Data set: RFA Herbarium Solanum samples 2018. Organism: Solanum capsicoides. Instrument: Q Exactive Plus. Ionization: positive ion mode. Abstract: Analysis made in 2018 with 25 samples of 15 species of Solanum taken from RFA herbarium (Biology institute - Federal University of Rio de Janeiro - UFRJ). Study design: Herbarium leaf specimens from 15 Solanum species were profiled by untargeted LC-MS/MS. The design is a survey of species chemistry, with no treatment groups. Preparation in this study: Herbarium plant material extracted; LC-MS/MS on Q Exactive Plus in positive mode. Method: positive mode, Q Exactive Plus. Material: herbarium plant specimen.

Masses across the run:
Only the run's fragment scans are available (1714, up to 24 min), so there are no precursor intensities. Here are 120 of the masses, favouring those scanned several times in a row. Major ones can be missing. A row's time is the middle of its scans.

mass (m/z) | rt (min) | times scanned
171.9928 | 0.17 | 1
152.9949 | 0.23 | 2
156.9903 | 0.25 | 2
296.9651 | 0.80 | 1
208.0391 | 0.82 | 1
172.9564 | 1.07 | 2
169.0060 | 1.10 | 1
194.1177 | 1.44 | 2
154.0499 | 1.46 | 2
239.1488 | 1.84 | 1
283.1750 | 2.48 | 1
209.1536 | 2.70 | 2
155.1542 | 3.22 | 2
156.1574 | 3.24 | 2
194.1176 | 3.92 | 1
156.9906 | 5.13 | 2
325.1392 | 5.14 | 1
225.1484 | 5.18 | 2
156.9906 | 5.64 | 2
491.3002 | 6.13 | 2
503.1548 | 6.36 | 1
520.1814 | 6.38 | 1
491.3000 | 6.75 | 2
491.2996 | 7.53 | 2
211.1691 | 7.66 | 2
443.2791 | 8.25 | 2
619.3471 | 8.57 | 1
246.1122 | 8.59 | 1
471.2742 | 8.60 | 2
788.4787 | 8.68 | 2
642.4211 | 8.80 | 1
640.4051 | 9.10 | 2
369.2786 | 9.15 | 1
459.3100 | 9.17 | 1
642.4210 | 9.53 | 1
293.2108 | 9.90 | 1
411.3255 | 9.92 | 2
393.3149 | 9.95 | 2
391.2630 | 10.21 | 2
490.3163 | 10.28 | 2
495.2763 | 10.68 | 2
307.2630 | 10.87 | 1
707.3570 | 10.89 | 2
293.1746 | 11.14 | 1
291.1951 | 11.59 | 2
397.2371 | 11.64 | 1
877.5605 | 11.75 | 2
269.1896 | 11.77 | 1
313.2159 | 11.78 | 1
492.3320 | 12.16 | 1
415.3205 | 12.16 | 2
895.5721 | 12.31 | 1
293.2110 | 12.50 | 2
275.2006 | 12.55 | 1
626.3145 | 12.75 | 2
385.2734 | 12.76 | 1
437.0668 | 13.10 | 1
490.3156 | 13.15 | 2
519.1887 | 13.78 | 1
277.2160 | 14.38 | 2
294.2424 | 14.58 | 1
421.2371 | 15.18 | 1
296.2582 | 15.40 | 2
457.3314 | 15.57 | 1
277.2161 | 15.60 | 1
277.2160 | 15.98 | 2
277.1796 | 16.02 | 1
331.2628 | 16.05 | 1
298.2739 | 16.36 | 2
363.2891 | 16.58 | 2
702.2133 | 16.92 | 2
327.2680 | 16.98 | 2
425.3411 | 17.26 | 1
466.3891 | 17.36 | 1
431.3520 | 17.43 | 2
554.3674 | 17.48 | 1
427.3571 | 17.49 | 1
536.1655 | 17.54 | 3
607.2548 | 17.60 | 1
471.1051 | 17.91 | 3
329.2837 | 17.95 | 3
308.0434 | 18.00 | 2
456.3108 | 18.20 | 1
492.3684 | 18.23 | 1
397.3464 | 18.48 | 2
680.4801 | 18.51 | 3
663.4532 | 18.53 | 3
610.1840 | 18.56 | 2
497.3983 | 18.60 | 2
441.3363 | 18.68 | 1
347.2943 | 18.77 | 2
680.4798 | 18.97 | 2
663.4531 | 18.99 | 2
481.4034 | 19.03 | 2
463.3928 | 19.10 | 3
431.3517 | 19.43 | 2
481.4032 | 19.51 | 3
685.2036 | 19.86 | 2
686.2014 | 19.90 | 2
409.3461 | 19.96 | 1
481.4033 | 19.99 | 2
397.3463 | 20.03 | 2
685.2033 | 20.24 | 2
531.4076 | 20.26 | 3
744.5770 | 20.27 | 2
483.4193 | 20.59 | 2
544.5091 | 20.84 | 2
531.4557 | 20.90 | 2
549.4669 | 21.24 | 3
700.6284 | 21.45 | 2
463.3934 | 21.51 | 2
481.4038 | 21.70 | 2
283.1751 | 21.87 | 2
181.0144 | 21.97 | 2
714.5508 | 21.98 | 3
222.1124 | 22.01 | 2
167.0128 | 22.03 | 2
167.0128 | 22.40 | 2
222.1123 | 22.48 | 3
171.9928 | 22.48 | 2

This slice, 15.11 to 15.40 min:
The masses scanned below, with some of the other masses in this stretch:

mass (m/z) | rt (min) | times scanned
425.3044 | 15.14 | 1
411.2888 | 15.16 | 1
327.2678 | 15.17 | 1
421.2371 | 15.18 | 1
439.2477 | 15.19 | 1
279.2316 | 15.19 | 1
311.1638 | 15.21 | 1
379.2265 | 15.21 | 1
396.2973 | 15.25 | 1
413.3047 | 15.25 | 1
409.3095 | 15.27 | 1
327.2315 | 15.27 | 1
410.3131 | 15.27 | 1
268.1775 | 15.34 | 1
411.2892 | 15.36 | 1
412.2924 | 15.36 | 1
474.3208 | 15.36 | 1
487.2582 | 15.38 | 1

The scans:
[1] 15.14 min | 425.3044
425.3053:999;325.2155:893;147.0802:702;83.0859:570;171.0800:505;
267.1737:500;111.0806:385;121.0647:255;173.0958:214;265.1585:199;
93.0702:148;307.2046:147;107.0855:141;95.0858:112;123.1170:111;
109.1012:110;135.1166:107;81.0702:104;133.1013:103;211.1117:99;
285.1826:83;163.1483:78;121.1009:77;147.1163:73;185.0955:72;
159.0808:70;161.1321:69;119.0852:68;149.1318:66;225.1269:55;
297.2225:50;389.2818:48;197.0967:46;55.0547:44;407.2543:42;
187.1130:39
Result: Ion formula probably C28H41O3+. Confidence 0.61. Likely class: Steroids and steroid derivatives.
Fragment ions: m/z 425.3053 C28H41O3+ precursor | m/z 325.2155 C22H29O2+ | m/z 267.1737 C19H23O+ | m/z 265.1585 C19H21O+ | m/z 225.1269 C16H17O+ | m/z 211.1117 C15H15O+ | m/z 197.0967 C14H13O+ | m/z 185.0955 C13H13O+ | m/z 173.0958 C12H13O+ | m/z 171.0800 C12H11O+ | m/z 163.1483 C12H19+ | m/z 161.1321 C12H17+ | m/z 159.0808 C11H11O+ | m/z 149.1318 C11H17+ | m/z 147.1163 C11H15+ | m/z 147.0802 C10H11O+ | m/z 135.1166 C10H15+ | m/z 133.1013 C10H13+ | m/z 123.1170 C9H15+ | m/z 121.0647 C8H9O+ | m/z 119.0852 C9H11+ | m/z 111.0806 C7H11O+ | m/z 109.1012 C8H13+ | m/z 107.0855 C8H11+ | m/z 95.0858 C7H11+ | m/z 93.0702 C7H9+ | m/z 83.0859 C6H11+ | m/z 81.0702 C6H9+ | m/z 55.0547 C4H7+

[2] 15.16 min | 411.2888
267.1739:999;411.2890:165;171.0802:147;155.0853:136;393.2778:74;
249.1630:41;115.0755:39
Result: The ion is C27H39O3+. Confidence 1.00.
Fragment ions: m/z 411.2890 C27H39O3+ precursor | m/z 393.2778 C27H37O2+ (loss of H2O) | m/z 267.1739 C19H23O+ | m/z 249.1630 C19H21+ | m/z 171.0802 C12H11O+ | m/z 155.0853 C12H11+

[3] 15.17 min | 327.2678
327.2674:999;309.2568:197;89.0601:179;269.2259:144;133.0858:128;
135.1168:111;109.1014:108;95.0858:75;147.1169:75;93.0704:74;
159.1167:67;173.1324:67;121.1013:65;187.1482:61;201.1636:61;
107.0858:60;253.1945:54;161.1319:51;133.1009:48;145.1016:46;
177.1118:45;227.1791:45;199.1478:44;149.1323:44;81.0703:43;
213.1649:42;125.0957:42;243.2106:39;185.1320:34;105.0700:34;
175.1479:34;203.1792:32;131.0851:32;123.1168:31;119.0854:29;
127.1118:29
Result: Ion formula probably C23H35O+. Confidence 0.78.
Fragment ions: m/z 327.2674 C23H35O+ precursor | m/z 309.2568 C23H33+ (loss of H2O) | m/z 269.2259 C20H29+ (loss of C3H6O) | m/z 253.1945 C19H25+ (loss of C4H10O) | m/z 243.2106 C18H27+ (loss of C5H8O) | m/z 227.1791 C17H23+ | m/z 203.1792 C15H23+ | m/z 201.1636 C15H21+ | m/z 199.1478 C15H19+ | m/z 187.1482 C14H19+ | m/z 185.1320 C14H17+ | m/z 175.1479 C13H19+ | m/z 173.1324 C13H17+ | m/z 161.1319 C12H17+ | m/z 159.1167 C12H15+ | m/z 149.1323 C11H17+ | m/z 147.1169 C11H15+ | m/z 145.1016 C11H13+ | m/z 135.1168 C10H15+ | m/z 133.1009 C10H13+ | m/z 131.0851 C10H11+ | m/z 127.1118 C8H15O+ | m/z 125.0957 C8H13O+ | m/z 123.1168 C9H15+ | m/z 119.0854 C9H11+ | m/z 109.1014 C8H13+ | m/z 107.0858 C8H11+ | m/z 105.0700 C8H9+ | m/z 95.0858 C7H11+ | m/z 93.0704 C7H9+ | m/z 81.0703 C6H9+

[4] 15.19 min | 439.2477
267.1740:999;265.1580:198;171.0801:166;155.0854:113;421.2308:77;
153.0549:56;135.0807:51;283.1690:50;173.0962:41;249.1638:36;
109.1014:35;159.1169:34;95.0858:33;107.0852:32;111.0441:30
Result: Ion formula probably C27H35O5+. Confidence 0.83. Likely class: Steroids and steroid derivatives.
Fragment ions: m/z 283.1690 C19H23O2+ | m/z 267.1740 C19H23O+ | m/z 265.1580 C19H21O+ | m/z 173.0962 C12H13O+ | m/z 171.0801 C12H11O+ | m/z 155.0854 C12H11+ | m/z 153.0549 C8H9O3+ | m/z 135.0807 C9H11O+

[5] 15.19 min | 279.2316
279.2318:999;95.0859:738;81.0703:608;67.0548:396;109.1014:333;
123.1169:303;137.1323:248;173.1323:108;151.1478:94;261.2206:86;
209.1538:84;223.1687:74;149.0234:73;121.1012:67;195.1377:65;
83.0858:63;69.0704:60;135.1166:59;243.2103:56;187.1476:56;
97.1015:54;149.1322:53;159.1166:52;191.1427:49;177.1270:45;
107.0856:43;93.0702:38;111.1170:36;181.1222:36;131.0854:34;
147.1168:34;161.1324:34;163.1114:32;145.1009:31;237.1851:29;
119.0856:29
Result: The ion is C18H31O2+. Confidence 1.00.
Fragment ions: m/z 279.2318 C18H31O2+ precursor | m/z 261.2206 C18H29O+ (loss of H2O) | m/z 243.2103 C18H27+ (loss of 2 H2O) | m/z 223.1687 C14H23O2+ (loss of C4H8) | m/z 209.1538 C13H21O2+ (loss of C5H10) | m/z 195.1377 C12H19O2+ (loss of C6H12) | m/z 191.1427 C13H19O+ (loss of C5H12O) | m/z 181.1222 C11H17O2+ (loss of C7H14) | m/z 177.1270 C12H17O+ | m/z 163.1114 C11H15O+ | m/z 161.1324 C12H17+ | m/z 151.1478 C11H19+ | m/z 149.1322 C11H17+ | m/z 147.1168 C11H15+ | m/z 145.1009 C11H13+ | m/z 137.1323 C10H17+ | m/z 135.1166 C10H15+ | m/z 131.0854 C10H11+ | m/z 123.1169 C9H15+ | m/z 111.1170 C8H15+ | m/z 109.1014 C8H13+ | m/z 107.0856 C8H11+ | m/z 97.1015 C7H13+ | m/z 95.0859 C7H11+ | m/z 93.0702 C7H9+ | m/z 83.0858 C6H11+ | m/z 81.0703 C6H9+ | m/z 69.0704 C5H9+ | m/z 67.0548 C5H7+

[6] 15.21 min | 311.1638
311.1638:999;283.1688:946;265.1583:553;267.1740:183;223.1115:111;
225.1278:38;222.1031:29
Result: The ion is C20H23O3+. Confidence 0.97.
Fragment ions: m/z 311.1638 C20H23O3+ precursor | m/z 283.1688 C19H23O2+ (loss of CO) | m/z 267.1740 C19H23O+ (loss of CO2) | m/z 265.1583 C19H21O+ (loss of CH2O2) | m/z 225.1278 C16H17O+ (loss of C4H6O2) | m/z 223.1115 C16H15O+ (loss of C4H8O2)

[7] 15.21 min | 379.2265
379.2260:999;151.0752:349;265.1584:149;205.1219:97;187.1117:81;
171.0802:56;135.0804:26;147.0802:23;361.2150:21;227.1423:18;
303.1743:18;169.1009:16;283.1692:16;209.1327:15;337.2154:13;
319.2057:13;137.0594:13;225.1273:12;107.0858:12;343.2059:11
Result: The ion is C25H31O3+. Confidence 0.94.
Fragment ions: m/z 379.2260 C25H31O3+ precursor | m/z 361.2150 C25H29O2+ (loss of H2O) | m/z 303.1743 C22H23O+ (loss of C3H8O2) | m/z 283.1692 C19H23O2+ (loss of C6H8O) | m/z 265.1584 C19H21O+ | m/z 227.1423 C16H19O+ | m/z 209.1327 C16H17+ | m/z 205.1219 C13H17O2+ | m/z 187.1117 C13H15O+ | m/z 171.0802 C12H11O+ | m/z 169.1009 C13H13+ | m/z 151.0752 C9H11O2+ | m/z 147.0802 C10H11O+ | m/z 135.0804 C9H11O+

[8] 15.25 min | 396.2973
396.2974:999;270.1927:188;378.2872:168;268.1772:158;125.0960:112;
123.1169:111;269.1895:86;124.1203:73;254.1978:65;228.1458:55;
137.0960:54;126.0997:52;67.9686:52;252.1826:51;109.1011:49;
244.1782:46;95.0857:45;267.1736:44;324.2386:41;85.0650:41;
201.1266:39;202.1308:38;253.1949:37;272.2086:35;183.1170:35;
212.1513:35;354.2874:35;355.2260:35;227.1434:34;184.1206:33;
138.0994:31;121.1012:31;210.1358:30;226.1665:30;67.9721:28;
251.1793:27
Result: Precursor loses H2O to 378.2872, C2H2O to 354.2874. By mass alone: 137.0960 C9H13O+, 125.0960 C8H13O+, 123.1169 C9H15+, 109.1011 C8H13+, 95.0857 C7H11+, 85.0650 C5H9O+.

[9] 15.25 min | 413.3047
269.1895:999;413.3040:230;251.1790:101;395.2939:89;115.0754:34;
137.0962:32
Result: The ion is C27H41O3+. Confidence 1.00.
Fragment ions: m/z 413.3040 C27H41O3+ precursor | m/z 395.2939 C27H39O2+ (loss of H2O) | m/z 269.1895 C19H25O+ | m/z 251.1790 C19H23+

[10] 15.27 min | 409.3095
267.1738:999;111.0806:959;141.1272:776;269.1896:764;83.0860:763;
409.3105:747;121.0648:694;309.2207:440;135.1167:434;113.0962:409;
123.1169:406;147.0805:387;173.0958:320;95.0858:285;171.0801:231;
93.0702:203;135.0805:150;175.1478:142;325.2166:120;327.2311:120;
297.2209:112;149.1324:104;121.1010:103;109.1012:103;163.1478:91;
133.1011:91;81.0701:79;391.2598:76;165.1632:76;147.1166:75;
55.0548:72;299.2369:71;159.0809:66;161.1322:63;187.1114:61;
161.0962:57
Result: The ion is C28H41O2+. Confidence 0.99. Likely class: Steroids and steroid derivatives.
Fragment ions: m/z 409.3105 C28H41O2+ precursor | m/z 327.2311 C22H31O2+ (loss of C6H10) | m/z 325.2166 C22H29O2+ (loss of C6H12) | m/z 309.2207 C22H29O+ | m/z 299.2369 C21H31O+ | m/z 297.2209 C21H29O+ | m/z 269.1896 C19H25O+ | m/z 267.1738 C19H23O+ | m/z 187.1114 C13H15O+ | m/z 175.1478 C13H19+ | m/z 173.0958 C12H13O+ | m/z 171.0801 C12H11O+ | m/z 165.1632 C12H21+ | m/z 163.1478 C12H19+ | m/z 161.1322 C12H17+ | m/z 161.0962 C11H13O+ | m/z 159.0809 C11H11O+ | m/z 149.1324 C11H17+ | m/z 147.1166 C11H15+ | m/z 147.0805 C10H11O+ | m/z 141.1272 C9H17O+ | m/z 135.1167 C10H15+ | m/z 135.0805 C9H11O+ | m/z 133.1011 C10H13+ | m/z 123.1169 C9H15+ | m/z 121.0648 C8H9O+ | m/z 113.0962 C7H13O+ | m/z 111.0806 C7H11O+ | m/z 109.1012 C8H13+ | m/z 95.0858 C7H11+ | m/z 93.0702 C7H9+ | m/z 83.0860 C6H11+ | m/z 81.0701 C6H9+ | m/z 55.0548 C4H7+

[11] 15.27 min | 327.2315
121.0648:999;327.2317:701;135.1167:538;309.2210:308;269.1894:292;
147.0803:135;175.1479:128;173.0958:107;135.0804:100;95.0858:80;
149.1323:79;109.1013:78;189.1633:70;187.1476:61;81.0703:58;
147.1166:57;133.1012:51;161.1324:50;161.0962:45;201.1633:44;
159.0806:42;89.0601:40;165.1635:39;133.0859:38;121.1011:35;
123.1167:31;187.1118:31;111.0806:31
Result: The ion is C22H31O2+. Confidence 0.98.
Fragment ions: m/z 327.2317 C22H31O2+ precursor | m/z 309.2210 C22H29O+ (loss of H2O) | m/z 269.1894 C19H25O+ (loss of C3H6O) | m/z 201.1633 C15H21+ | m/z 189.1633 C14H21+ | m/z 187.1476 C14H19+ | m/z 175.1479 C13H19+ | m/z 173.0958 C12H13O+ | m/z 161.1324 C12H17+ | m/z 161.0962 C11H13O+ | m/z 159.0806 C11H11O+ | m/z 149.1323 C11H17+ | m/z 147.1166 C11H15+ | m/z 147.0803 C10H11O+ | m/z 135.1167 C10H15+ | m/z 135.0804 C9H11O+ | m/z 133.1012 C10H13+ | m/z 121.0648 C8H9O+ | m/z 109.1013 C8H13+ | m/z 95.0858 C7H11+ | m/z 81.0703 C6H9+

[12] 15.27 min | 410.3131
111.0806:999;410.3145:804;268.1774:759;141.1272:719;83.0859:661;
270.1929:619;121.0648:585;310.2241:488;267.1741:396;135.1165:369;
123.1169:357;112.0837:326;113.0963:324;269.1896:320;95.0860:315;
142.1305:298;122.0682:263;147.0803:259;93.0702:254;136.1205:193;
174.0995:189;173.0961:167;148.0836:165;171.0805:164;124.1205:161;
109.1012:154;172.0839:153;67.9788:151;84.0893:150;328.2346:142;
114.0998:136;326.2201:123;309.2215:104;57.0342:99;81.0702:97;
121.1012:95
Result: The ion is C28H41O2+. What was isolated is the M+1 isotope of that ion. Confidence 0.92.

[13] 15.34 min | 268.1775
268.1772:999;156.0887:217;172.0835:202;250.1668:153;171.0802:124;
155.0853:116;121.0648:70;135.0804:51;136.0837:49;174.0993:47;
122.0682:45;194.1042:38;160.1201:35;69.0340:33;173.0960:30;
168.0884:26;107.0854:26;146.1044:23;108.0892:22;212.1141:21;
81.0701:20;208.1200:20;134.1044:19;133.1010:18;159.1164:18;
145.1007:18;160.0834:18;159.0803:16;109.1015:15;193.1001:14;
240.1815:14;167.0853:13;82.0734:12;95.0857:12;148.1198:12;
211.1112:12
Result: Ion formula probably C19H23O+. What was isolated is the M+1 isotope of that ion.

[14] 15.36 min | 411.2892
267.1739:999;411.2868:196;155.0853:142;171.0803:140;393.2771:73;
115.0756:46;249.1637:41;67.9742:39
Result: The ion is C27H39O3+. Confidence 1.00.
Fragment ions: m/z 411.2868 C27H39O3+ precursor | m/z 267.1739 C19H23O+ | m/z 249.1637 C19H21+ | m/z 171.0803 C12H11O+ | m/z 155.0853 C12H11+ | m/z 115.0756 C6H11O2+

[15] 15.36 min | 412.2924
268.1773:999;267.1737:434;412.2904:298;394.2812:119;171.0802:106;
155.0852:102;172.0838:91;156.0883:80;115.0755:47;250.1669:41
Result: The ion is C27H39O3+. What was isolated is the M+1 isotope of that ion.

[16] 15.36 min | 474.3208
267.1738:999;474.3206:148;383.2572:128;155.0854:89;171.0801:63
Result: The ion is C28H44NO5+. Confidence 1.00.
Fragment ions: m/z 474.3206 C28H44NO5+ precursor | m/z 383.2572 C25H35O3+ (loss of C3H9NO2) | m/z 267.1738 C19H23O+ | m/z 171.0801 C12H11O+ | m/z 155.0854 C12H11+

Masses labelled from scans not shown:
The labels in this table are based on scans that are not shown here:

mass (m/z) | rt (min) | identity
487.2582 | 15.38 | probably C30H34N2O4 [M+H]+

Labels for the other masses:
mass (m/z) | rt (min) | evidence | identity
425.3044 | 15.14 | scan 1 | tentatively C28H41O3+
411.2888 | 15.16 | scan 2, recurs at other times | C27H39O3+ (perhaps background, or a peak's tail)
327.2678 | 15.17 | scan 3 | tentatively C23H35O+
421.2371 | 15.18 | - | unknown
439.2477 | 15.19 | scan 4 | tentatively C27H35O5+
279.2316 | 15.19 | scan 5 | C18H31O2+
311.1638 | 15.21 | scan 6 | C20H23O3+
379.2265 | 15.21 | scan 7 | C25H31O3+
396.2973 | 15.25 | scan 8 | unknown
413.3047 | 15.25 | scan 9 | C27H41O3+
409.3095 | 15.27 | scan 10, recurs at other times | C28H41O2+ (perhaps background, or a peak's tail)
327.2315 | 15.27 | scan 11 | C22H31O2+
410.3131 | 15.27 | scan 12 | perhaps an isotope peak of C28H41O2+
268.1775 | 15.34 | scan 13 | perhaps an isotope peak of C19H23O+
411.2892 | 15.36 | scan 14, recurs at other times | C27H39O3+ (perhaps background, or a peak's tail)
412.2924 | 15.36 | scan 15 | perhaps an isotope peak of C27H39O3+
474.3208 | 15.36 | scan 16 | C28H44NO5+